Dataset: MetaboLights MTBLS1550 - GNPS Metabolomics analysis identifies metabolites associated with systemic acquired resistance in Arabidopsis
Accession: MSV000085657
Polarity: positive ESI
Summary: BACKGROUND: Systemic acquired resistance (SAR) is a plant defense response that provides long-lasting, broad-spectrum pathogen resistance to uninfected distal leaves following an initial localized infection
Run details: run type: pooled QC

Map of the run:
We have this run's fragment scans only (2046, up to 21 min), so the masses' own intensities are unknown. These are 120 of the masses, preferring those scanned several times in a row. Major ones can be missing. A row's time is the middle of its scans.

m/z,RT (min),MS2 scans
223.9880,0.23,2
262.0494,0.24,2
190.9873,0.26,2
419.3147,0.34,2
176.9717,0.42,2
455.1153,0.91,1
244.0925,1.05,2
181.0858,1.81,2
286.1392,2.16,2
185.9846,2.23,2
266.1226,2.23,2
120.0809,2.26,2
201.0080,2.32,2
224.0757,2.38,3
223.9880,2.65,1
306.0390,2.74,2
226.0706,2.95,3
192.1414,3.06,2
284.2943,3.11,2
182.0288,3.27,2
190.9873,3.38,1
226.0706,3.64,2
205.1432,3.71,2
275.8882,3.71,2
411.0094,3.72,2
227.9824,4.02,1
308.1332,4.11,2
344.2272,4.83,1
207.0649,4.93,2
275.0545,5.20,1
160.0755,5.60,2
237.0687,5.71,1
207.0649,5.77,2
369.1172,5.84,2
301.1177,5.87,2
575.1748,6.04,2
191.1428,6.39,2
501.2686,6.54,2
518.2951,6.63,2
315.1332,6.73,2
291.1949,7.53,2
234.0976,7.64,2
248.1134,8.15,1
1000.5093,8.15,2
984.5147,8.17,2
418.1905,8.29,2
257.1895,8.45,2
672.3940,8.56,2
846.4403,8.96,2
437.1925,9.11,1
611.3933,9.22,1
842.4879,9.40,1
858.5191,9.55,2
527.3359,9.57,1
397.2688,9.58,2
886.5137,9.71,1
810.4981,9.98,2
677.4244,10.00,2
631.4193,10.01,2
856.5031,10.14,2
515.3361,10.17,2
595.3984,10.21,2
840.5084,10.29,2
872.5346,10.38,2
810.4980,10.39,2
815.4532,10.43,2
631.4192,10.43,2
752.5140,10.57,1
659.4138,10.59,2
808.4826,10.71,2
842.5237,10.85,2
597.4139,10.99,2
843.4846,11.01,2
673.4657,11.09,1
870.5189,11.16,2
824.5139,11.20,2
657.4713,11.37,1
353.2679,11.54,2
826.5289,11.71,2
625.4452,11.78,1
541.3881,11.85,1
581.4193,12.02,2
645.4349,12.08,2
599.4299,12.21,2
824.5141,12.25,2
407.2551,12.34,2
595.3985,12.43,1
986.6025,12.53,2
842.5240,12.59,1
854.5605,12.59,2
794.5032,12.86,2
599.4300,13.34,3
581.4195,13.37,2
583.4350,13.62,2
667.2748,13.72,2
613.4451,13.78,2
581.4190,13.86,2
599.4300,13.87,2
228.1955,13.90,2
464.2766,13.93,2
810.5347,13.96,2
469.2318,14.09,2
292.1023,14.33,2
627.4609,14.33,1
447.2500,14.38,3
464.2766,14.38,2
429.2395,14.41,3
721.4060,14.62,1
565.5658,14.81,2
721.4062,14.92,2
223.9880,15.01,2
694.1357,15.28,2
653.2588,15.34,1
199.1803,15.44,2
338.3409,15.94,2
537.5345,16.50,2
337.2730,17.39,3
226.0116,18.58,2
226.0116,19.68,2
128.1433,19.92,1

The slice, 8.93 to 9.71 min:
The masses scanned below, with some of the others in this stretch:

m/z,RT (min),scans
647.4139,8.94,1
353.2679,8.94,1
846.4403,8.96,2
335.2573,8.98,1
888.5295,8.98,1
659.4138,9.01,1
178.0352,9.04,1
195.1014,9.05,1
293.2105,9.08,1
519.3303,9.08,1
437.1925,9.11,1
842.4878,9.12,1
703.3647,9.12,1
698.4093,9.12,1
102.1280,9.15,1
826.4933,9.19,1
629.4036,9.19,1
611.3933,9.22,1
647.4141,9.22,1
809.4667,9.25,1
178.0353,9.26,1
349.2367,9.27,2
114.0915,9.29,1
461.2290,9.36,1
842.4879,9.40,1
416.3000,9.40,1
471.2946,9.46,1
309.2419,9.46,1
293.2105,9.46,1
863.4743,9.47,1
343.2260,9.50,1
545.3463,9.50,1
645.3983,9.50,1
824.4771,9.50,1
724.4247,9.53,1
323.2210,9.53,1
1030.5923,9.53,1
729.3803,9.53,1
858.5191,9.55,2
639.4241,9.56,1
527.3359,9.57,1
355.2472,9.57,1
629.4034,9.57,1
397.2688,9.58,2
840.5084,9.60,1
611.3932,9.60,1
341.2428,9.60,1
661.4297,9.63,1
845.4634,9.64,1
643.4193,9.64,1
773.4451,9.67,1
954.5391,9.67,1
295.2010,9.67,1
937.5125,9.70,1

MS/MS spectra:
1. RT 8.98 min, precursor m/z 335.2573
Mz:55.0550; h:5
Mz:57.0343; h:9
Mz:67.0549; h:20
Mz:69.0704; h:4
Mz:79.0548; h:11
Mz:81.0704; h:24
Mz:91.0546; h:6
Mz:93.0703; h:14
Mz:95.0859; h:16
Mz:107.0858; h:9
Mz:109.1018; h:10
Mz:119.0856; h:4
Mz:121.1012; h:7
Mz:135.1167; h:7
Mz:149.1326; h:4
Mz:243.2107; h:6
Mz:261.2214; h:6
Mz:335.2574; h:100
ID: Ion formula C21H35O3+; adduct and structure open.
Assigned peaks: 55.0550 C4H7+ | 57.0343 C3H5O+ | 67.0549 C5H7+ | 69.0704 C5H9+ | 79.0548 C6H7+ | 81.0704 C6H9+ | 91.0546 C7H7+ | 93.0703 C7H9+ | 95.0859 C7H11+ | 107.0858 C8H11+ | 109.1018 C8H13+ | 119.0856 C9H11+ | 121.1012 C9H13+ | 135.1167 C10H15+ | 149.1326 C11H17+ | 243.2107 C18H27+ (C3H8O3 lost) | 261.2214 C18H29O+ (C3H6O2 lost) | 335.2574 C21H35O3+ (precursor)

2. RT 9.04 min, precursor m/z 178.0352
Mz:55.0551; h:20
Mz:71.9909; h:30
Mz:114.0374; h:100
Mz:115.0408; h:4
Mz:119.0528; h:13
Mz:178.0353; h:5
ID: sulforaphane, C6H11NOS2, [M+H]+, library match (level 2). SMILES C[S+]([O-])CCCCN=C=S.
Assigned peaks: 55.0551 C4H7+ | 71.9909 C2H2NS+ | 114.0374 C5H8NS+ (piece *CCCCN=C=S) | 119.0528 C5H11OS+ (piece *CCCC[S+](C)[O-]) | 178.0353 C6H12NOS2+ (precursor)

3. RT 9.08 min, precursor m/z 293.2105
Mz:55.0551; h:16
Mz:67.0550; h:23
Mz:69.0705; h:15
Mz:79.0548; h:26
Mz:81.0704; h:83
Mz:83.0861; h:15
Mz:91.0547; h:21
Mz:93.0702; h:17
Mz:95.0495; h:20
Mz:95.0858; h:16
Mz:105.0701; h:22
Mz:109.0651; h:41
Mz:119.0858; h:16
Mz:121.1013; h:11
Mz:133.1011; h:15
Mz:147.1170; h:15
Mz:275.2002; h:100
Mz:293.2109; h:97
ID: Ion formula C18H29O3+; adduct and structure open.
Assigned peaks: 55.0551 C4H7+ | 67.0550 C5H7+ | 69.0705 C5H9+ | 79.0548 C6H7+ | 81.0704 C6H9+ | 83.0861 C6H11+ | 91.0547 C7H7+ | 93.0702 C7H9+ | 95.0495 C6H7O+ | 95.0858 C7H11+ | 105.0701 C8H9+ | 109.0651 C7H9O+ | 119.0858 C9H11+ | 121.1013 C9H13+ | 133.1011 C10H13+ | 147.1170 C11H15+ | 275.2002 C18H27O2+ (H2O lost) | 293.2109 C18H29O3+ (precursor)

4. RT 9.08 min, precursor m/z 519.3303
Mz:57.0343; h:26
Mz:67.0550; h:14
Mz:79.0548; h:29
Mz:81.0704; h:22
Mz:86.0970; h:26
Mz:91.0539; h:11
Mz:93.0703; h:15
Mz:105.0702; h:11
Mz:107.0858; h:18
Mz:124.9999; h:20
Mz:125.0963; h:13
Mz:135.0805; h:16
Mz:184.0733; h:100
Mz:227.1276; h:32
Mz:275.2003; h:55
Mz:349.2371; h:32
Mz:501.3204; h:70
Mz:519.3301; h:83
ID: Formula only (level 4): ion C30H47O7+; adduct uncertain.
Assigned peaks: 57.0343 C3H5O+ | 67.0550 C5H7+ | 79.0548 C6H7+ | 81.0704 C6H9+ | 91.0539 C7H7+ | 93.0703 C7H9+ | 105.0702 C8H9+ | 107.0858 C8H11+ | 125.0963 C8H13O+ | 135.0805 C9H11O+ | 227.1276 C12H19O4+ | 275.2003 C18H27O2+ | 349.2371 C21H33O4+ | 501.3204 C30H45O6+ (H2O lost) | 519.3301 C30H47O7+ (precursor)

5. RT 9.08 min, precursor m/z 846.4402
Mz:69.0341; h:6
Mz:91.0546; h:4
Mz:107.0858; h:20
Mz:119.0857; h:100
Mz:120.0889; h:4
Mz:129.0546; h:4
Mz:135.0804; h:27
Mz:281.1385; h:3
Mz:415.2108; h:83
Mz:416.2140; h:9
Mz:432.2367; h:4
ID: Small ions: 135.0804 C9H11O+, 119.0857 C9H11+, 107.0858 C8H11+, 69.0341 C4H5O+.

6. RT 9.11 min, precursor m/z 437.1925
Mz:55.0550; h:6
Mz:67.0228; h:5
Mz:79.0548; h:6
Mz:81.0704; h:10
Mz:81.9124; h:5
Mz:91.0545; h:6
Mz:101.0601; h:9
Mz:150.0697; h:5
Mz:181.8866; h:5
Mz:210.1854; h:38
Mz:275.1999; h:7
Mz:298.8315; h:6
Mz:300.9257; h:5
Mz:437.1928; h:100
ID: Small ions: 101.0601 C5H9O2+, 91.0545 C7H7+, 81.0704 C6H9+, 79.0548 C6H7+. Commonly read as 91.0545 (benzyl or tropylium), though other structures fit.

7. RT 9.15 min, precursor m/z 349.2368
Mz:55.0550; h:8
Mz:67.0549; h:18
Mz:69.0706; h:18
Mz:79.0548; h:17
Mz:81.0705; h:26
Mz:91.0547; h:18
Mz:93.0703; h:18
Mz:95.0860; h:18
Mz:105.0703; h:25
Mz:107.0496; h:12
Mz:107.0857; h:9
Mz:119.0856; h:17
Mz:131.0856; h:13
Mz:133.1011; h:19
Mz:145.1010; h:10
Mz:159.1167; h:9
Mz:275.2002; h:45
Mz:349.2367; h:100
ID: Ion formula C21H33O4+; adduct and structure open.
Structure candidates for C21H34O5 [M+H-H2O]+, most likely first: CCC=CCC1C(=O)C=CC1CCCCCCCC(=O)OCC(O)CO, p=21% | not listed, p=79%
Assigned peaks: 55.0550 C4H7+ | 67.0549 C5H7+ | 69.0706 C5H9+ | 79.0548 C6H7+ | 81.0705 C6H9+ | 91.0547 C7H7+ | 93.0703 C7H9+ | 95.0860 C7H11+ | 105.0703 C8H9+ | 107.0496 C7H7O+ | 107.0857 C8H11+ | 119.0856 C9H11+ | 131.0856 C10H11+ | 133.1011 C10H13+ | 145.1010 C11H13+ | 159.1167 C12H15+ | 275.2002 C18H27O2+ (C3H6O2 lost) | 349.2367 C21H33O4+ (precursor)

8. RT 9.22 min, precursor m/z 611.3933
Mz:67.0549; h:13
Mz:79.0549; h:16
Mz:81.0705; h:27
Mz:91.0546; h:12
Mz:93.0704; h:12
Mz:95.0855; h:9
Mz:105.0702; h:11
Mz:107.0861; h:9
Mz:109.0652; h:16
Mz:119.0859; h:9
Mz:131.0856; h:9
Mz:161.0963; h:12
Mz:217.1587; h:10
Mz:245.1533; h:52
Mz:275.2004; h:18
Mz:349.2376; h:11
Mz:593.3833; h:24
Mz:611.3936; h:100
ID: Best ion formula, uncertain: C37H55O7+.
Assigned peaks: 67.0549 C5H7+ | 79.0549 C6H7+ | 81.0705 C6H9+ | 91.0546 C7H7+ | 93.0704 C7H9+ | 95.0855 C7H11+ | 105.0702 C8H9+ | 107.0861 C8H11+ | 109.0652 C7H9O+ | 119.0859 C9H11+ | 131.0856 C10H11+ | 161.0963 C11H13O+ | 217.1587 C15H21O+ | 245.1533 C16H21O2+ | 275.2004 C18H27O2+ | 349.2376 C21H33O4+ | 593.3833 C37H53O6+ (H2O lost) | 611.3936 C37H55O7+ (precursor)

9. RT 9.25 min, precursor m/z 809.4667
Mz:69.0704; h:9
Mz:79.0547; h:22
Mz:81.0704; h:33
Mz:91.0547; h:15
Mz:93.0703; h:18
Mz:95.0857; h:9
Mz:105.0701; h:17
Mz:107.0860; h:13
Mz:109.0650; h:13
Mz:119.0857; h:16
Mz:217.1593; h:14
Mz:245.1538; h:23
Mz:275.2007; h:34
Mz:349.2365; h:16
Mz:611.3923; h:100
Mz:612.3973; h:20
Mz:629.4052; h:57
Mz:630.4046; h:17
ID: Ion formula C43H69O14+; adduct and structure open.
Assigned peaks: 69.0704 C5H9+ | 79.0547 C6H7+ | 81.0704 C6H9+ | 91.0547 C7H7+ | 93.0703 C7H9+ | 95.0857 C7H11+ | 105.0701 C8H9+ | 107.0860 C8H11+ | 109.0650 C7H9O+ | 119.0857 C9H11+ | 217.1593 C15H21O+ | 245.1538 C16H21O2+ | 275.2007 C18H27O2+ | 629.4052 C37H57O8+

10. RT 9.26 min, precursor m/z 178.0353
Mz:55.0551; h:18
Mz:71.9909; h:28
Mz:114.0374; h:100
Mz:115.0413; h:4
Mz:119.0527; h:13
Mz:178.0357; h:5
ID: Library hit: sulforaphane; C6H11NOS2; [M+H]+; C[S+]([O-])CCCCN=C=S.
Assigned peaks: 55.0551 C4H7+ | 71.9909 C2H2NS+ | 114.0374 C5H8NS+ (piece *CCCCN=C=S) | 119.0527 C5H11OS+ (piece *CCCC[S+](C)[O-]) | 178.0357 C6H12NOS2+ (precursor)

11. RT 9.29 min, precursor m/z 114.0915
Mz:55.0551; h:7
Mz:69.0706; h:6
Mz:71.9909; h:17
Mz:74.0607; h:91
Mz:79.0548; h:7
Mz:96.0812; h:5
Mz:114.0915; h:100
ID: Ion formula C6H12NO+; adduct and structure open.
Assigned peaks: 55.0551 C4H7+ (C2H5NO lost) | 69.0706 C5H9+ (CH3NO lost) | 74.0607 C3H8NO+ (C3H4 lost) | 79.0548 C6H7+ (H2O + NH3 lost) | 96.0812 C6H10N+ (H2O lost) | 114.0915 C6H12NO+ (precursor)

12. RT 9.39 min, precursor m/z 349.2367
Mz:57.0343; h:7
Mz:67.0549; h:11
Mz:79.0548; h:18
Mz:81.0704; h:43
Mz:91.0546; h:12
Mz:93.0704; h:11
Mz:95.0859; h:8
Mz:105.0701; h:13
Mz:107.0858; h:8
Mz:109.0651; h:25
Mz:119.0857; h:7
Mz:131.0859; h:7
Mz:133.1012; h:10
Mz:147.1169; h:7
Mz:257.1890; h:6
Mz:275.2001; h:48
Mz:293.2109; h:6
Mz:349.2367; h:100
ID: Ion formula C21H33O4+; adduct and structure open.
Structure candidates for C21H34O5 [M+H-H2O]+, most likely first: CCC=CCC1C(=O)C=CC1CCCCCCCC(=O)OCC(O)CO, p=21% | not listed, p=79%
Assigned peaks: 57.0343 C3H5O+ | 67.0549 C5H7+ | 79.0548 C6H7+ | 81.0704 C6H9+ | 91.0546 C7H7+ | 93.0704 C7H9+ | 95.0859 C7H11+ | 105.0701 C8H9+ | 107.0858 C8H11+ | 109.0651 C7H9O+ | 119.0857 C9H11+ | 131.0859 C10H11+ | 133.1012 C10H13+ | 147.1169 C11H15+ | 293.2109 C18H29O3+ (C3H4O lost) | 349.2367 C21H33O4+ (precursor)

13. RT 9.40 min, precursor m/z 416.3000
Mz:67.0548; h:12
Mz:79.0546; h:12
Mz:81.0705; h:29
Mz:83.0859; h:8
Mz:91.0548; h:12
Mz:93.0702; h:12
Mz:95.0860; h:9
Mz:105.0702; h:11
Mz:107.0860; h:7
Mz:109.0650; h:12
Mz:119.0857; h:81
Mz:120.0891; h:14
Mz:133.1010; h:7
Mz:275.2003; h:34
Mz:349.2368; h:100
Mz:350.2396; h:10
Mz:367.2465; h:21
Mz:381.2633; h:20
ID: Ion C22H42NO6+, likely [M+NH4]+ of C22H38O6; structure open.
Assigned peaks: 67.0548 C5H7+ | 79.0546 C6H7+ | 81.0705 C6H9+ | 83.0859 C6H11+ | 91.0548 C7H7+ | 93.0702 C7H9+ | 95.0860 C7H11+ | 105.0702 C8H9+ | 107.0860 C8H11+ | 109.0650 C7H9O+ | 119.0857 C9H11+ | 133.1010 C10H13+ | 349.2368 C21H33O4+ | 381.2633 C22H37O5+ (H2O + NH3 lost)

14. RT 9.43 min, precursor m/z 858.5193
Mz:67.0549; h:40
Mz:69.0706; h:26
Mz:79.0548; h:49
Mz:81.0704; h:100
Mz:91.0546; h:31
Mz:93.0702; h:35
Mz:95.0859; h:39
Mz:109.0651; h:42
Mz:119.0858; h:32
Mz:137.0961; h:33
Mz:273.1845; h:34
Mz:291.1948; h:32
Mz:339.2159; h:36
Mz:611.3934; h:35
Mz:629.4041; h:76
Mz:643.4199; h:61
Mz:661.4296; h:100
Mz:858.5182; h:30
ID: Best ion formula, uncertain: C44H76NO15+. Another ion of the same compound would help confirm this.
Assigned peaks: 67.0549 C5H7+ | 69.0706 C5H9+ | 79.0548 C6H7+ | 81.0704 C6H9+ | 91.0546 C7H7+ | 93.0702 C7H9+ | 95.0859 C7H11+ | 109.0651 C7H9O+ | 119.0858 C9H11+ | 137.0961 C9H13O+ | 273.1845 C18H25O2+ | 858.5182 C44H76NO15+ (precursor)

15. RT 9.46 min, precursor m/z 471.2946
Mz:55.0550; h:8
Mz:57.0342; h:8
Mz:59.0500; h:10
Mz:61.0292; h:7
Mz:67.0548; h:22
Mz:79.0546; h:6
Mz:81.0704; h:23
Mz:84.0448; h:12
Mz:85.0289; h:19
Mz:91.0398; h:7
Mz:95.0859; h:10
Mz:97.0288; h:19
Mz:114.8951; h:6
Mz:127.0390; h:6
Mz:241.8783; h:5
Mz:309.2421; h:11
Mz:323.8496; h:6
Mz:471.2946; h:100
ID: Best ion formula, uncertain: C25H43O8+.
Assigned peaks: 55.0550 C4H7+ | 57.0342 C3H5O+ | 59.0500 C3H7O+ | 61.0292 C2H5O2+ | 67.0548 C5H7+ | 79.0546 C6H7+ | 81.0704 C6H9+ | 85.0289 C4H5O2+ | 91.0398 C3H7O3+ | 95.0859 C7H11+ | 97.0288 C5H5O2+ | 127.0390 C6H7O3+ | 309.2421 C19H33O3+ | 471.2946 C25H43O8+ (precursor)

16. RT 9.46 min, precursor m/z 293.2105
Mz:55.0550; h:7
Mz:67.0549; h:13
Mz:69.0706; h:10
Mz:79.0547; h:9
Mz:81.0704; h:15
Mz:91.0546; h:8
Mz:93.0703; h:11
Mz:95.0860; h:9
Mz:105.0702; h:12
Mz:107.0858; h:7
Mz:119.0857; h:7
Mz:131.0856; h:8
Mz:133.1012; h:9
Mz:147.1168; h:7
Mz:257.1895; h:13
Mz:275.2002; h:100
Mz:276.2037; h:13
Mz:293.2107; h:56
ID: Ion C18H29O3+, likely [M+H]+ of C18H28O3; structure open. Likely class: Fatty Acyls.
Assigned peaks: 55.0550 C4H7+ | 67.0549 C5H7+ | 69.0706 C5H9+ | 79.0547 C6H7+ | 81.0704 C6H9+ | 91.0546 C7H7+ | 93.0703 C7H9+ | 95.0860 C7H11+ | 105.0702 C8H9+ | 107.0858 C8H11+ | 119.0857 C9H11+ | 131.0856 C10H11+ | 133.1012 C10H13+ | 147.1168 C11H15+ | 275.2002 C18H27O2+ (H2O lost) | 293.2107 C18H29O3+ (precursor)

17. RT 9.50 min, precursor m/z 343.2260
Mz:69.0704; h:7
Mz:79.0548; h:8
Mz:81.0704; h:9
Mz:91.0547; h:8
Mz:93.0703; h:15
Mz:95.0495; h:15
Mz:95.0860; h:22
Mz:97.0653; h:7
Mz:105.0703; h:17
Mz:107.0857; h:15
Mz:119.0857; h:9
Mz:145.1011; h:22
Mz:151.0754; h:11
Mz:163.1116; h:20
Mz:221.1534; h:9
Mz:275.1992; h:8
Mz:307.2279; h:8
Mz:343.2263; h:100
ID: Ion formula C22H31O3+; adduct and structure open.
Assigned peaks: 69.0704 C5H9+ | 79.0548 C6H7+ | 81.0704 C6H9+ | 91.0547 C7H7+ | 93.0703 C7H9+ | 95.0495 C6H7O+ | 95.0860 C7H11+ | 97.0653 C6H9O+ | 105.0703 C8H9+ | 107.0857 C8H11+ | 119.0857 C9H11+ | 145.1011 C11H13+ | 151.0754 C9H11O2+ | 163.1116 C11H15O+ | 221.1534 C14H21O2+ | 343.2263 C22H31O3+ (precursor)

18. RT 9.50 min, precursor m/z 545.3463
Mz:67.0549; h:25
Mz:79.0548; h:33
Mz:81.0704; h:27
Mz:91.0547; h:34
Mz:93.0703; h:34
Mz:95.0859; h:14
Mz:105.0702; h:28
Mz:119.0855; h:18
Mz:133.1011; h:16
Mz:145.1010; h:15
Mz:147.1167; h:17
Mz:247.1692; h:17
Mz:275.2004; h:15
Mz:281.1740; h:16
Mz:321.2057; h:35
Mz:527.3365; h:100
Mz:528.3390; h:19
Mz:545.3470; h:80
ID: Ion formula C32H49O7+; adduct and structure open.
Assigned peaks: 67.0549 C5H7+ | 79.0548 C6H7+ | 81.0704 C6H9+ | 91.0547 C7H7+ | 93.0703 C7H9+ | 95.0859 C7H11+ | 105.0702 C8H9+ | 119.0855 C9H11+ | 133.1011 C10H13+ | 145.1010 C11H13+ | 147.1167 C11H15+ | 247.1692 C16H23O2+ | 275.2004 C18H27O2+ | 321.2057 C19H29O4+ | 527.3365 C32H47O6+ (H2O lost) | 545.3470 C32H49O7+ (precursor)

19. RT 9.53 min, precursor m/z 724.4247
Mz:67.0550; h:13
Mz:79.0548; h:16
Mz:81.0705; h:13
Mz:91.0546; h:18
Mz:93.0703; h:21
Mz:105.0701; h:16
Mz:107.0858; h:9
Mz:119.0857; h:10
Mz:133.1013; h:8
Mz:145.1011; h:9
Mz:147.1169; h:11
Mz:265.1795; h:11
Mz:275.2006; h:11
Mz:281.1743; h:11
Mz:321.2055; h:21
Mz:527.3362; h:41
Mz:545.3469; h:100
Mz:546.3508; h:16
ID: Ion C38H62NO12+, likely [M+NH4]+ of C38H58O12; structure open.
Assigned peaks: 67.0550 C5H7+ | 79.0548 C6H7+ | 81.0705 C6H9+ | 91.0546 C7H7+ | 93.0703 C7H9+ | 105.0701 C8H9+ | 107.0858 C8H11+ | 119.0857 C9H11+ | 133.1013 C10H13+ | 145.1011 C11H13+ | 147.1169 C11H15+ | 265.1795 C16H25O3+ | 275.2006 C18H27O2+ | 281.1743 C16H25O4+ | 527.3362 C32H47O6+ | 545.3469 C32H49O7+

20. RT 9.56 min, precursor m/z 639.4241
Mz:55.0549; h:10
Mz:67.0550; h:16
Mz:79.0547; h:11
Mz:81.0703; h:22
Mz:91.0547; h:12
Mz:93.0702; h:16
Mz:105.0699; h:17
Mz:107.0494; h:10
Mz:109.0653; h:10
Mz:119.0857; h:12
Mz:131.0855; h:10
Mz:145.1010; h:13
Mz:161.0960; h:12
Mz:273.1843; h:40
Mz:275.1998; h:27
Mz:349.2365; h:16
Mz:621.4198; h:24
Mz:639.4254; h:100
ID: Best ion formula, uncertain: C39H59O7+.
Assigned peaks: 55.0549 C4H7+ | 67.0550 C5H7+ | 79.0547 C6H7+ | 81.0703 C6H9+ | 91.0547 C7H7+ | 93.0702 C7H9+ | 105.0699 C8H9+ | 107.0494 C7H7O+ | 109.0653 C7H9O+ | 119.0857 C9H11+ | 131.0855 C10H11+ | 145.1010 C11H13+ | 161.0960 C11H13O+ | 639.4254 C39H59O7+ (precursor)

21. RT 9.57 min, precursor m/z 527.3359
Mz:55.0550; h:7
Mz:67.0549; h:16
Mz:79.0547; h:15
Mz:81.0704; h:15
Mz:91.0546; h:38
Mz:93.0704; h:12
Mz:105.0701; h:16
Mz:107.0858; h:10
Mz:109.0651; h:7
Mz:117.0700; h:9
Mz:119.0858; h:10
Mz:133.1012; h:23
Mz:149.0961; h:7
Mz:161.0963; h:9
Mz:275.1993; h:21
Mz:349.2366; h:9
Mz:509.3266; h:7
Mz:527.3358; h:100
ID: Best ion formula, uncertain: C32H47O6+.
Assigned peaks: 55.0550 C4H7+ | 67.0549 C5H7+ | 79.0547 C6H7+ | 81.0704 C6H9+ | 91.0546 C7H7+ | 93.0704 C7H9+ | 105.0701 C8H9+ | 107.0858 C8H11+ | 109.0651 C7H9O+ | 117.0700 C9H9+ | 119.0858 C9H11+ | 133.1012 C10H13+ | 149.0961 C10H13O+ | 161.0963 C11H13O+ | 509.3266 C32H45O5+ (H2O lost) | 527.3358 C32H47O6+ (precursor)

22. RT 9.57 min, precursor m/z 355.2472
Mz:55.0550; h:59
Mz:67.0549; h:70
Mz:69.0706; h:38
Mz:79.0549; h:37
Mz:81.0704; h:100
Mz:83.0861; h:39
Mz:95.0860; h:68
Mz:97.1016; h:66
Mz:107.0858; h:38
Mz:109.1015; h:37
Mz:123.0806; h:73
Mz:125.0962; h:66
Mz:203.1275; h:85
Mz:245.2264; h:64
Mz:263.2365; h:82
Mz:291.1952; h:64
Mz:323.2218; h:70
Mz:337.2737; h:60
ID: Ion C20H35O5+, likely [M+H]+ of C20H34O5; structure open.
Assigned peaks: 55.0550 C4H7+ | 67.0549 C5H7+ | 69.0706 C5H9+ | 79.0549 C6H7+ | 81.0704 C6H9+ | 83.0861 C6H11+ | 95.0860 C7H11+ | 97.1016 C7H13+ | 107.0858 C8H11+ | 109.1015 C8H13+ | 123.0806 C8H11O+ | 125.0962 C8H13O+ | 203.1275 C10H19O4+ | 245.2264 C18H29+ | 263.2365 C18H31O+ (C2H4O4 lost) | 291.1952 C18H27O3+ | 323.2218 C19H31O4+ (CH4O lost)

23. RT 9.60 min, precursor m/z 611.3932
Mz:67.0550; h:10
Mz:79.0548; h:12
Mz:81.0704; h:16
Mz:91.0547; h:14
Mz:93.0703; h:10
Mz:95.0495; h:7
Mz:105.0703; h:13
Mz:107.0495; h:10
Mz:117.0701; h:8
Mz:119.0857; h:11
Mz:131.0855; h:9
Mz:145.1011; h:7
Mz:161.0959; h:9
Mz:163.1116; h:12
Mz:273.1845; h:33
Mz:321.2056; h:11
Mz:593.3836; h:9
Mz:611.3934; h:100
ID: Best ion formula, uncertain: C37H55O7+.
Assigned peaks: 67.0550 C5H7+ | 79.0548 C6H7+ | 81.0704 C6H9+ | 91.0547 C7H7+ | 93.0703 C7H9+ | 95.0495 C6H7O+ | 105.0703 C8H9+ | 107.0495 C7H7O+ | 117.0701 C9H9+ | 119.0857 C9H11+ | 131.0855 C10H11+ | 145.1011 C11H13+ | 161.0959 C11H13O+ | 163.1116 C11H15O+ | 273.1845 C18H25O2+ | 321.2056 C19H29O4+ | 593.3836 C37H53O6+ (H2O lost) | 611.3934 C37H55O7+ (precursor)

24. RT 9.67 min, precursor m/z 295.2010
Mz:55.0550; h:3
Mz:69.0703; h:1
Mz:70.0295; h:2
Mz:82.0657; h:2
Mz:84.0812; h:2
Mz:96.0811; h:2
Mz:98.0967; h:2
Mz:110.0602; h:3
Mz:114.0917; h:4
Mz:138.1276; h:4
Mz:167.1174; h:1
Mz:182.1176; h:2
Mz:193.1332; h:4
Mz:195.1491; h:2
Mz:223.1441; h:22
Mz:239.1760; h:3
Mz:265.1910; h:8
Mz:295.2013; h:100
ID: Ion C16H27N2O3+, likely [M+H]+ of C16H26N2O3; structure open.
Assigned peaks: 55.0550 C4H7+ | 69.0703 C5H9+ | 70.0295 C3H4NO+ | 82.0657 C5H8N+ | 84.0812 C5H10N+ | 96.0811 C6H10N+ | 98.0967 C6H12N+ | 110.0602 C6H8NO+ | 114.0917 C6H12NO+ | 138.1276 C9H16N+ | 167.1174 C9H15N2O+ | 182.1176 C10H16NO2+ | 193.1332 C11H17N2O+ | 195.1491 C11H19N2O+ | 223.1441 C12H19N2O2+ (C4H8O lost) | 239.1760 C13H23N2O2+ (C3H4O lost) | 265.1910 C15H25N2O2+ (CH2O lost) | 295.2013 C16H27N2O3+ (precursor)

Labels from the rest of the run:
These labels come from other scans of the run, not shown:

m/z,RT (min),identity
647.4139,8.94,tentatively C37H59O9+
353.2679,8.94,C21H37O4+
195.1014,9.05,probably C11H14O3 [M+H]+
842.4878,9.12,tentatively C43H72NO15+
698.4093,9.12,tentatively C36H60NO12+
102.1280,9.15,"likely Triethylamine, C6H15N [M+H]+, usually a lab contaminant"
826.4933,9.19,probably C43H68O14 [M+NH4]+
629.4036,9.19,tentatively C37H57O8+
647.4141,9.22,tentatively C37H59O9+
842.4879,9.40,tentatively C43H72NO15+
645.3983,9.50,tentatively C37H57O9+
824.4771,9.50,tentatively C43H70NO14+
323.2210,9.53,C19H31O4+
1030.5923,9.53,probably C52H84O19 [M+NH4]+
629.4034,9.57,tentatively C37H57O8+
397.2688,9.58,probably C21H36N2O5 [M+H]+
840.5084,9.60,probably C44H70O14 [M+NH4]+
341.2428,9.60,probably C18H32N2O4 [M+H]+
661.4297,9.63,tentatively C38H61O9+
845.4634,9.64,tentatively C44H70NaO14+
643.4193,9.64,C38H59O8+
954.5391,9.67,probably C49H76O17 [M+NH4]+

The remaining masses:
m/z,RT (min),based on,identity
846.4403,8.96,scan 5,unknown
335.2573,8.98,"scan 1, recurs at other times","C21H35O3+ (perhaps background, or a peak's tail)"
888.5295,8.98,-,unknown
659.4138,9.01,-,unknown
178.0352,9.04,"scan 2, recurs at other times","putatively sulforaphane, C6H11NOS2 [M+H]+ (perhaps background, or a peak's tail)"
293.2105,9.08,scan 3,C18H29O3+
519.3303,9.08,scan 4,C30H47O7+
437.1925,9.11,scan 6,unknown
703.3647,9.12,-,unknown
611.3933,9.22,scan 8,tentatively C37H55O7+
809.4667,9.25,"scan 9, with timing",probably [M+H]+ of the molecule that gives 826.4933 (C43H68O14)
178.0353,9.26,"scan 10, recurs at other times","putatively sulforaphane, C6H11NOS2 [M+H]+ (perhaps background, or a peak's tail)"
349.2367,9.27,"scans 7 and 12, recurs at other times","C21H33O4+ (perhaps background, or a peak's tail)"
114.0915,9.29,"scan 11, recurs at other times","C6H12NO+ (perhaps background, or a peak's tail)"
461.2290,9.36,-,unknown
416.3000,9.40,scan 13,probably C22H38O6 [M+NH4]+
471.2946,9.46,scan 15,tentatively C25H43O8+
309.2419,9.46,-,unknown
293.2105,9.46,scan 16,probably C18H28O3 [M+H]+
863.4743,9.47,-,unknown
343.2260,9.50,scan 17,C22H31O3+
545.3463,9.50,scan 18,C32H49O7+
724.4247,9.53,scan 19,probably C38H58O12 [M+NH4]+
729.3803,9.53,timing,probably [M+Na]+ of the molecule that gives 724.4247 (C38H58O12)
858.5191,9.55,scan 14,tentatively C44H76NO15+
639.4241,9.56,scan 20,tentatively C39H59O7+
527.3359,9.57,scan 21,tentatively C32H47O6+
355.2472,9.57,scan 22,probably C20H34O5 [M+H]+
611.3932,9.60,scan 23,tentatively C37H55O7+
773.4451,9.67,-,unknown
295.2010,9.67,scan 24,probably C16H26N2O3 [M+H]+
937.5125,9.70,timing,probably [M+H]+ of the molecule that gives 954.5391 (C49H76O17)

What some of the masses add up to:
- At 9.19 min, 2 masses probably come from one molecule, C43H68O14: 826.4933 [M+NH4]+ and 809.4667 [M+H]+.
- At 9.53 min, 2 masses probably come from one molecule, C38H58O12: 724.4247 [M+NH4]+ and 729.3803 [M+Na]+.
- At 9.67 min, 2 masses probably come from one molecule, C49H76O17: 954.5391 [M+NH4]+ and 937.5125 [M+H]+.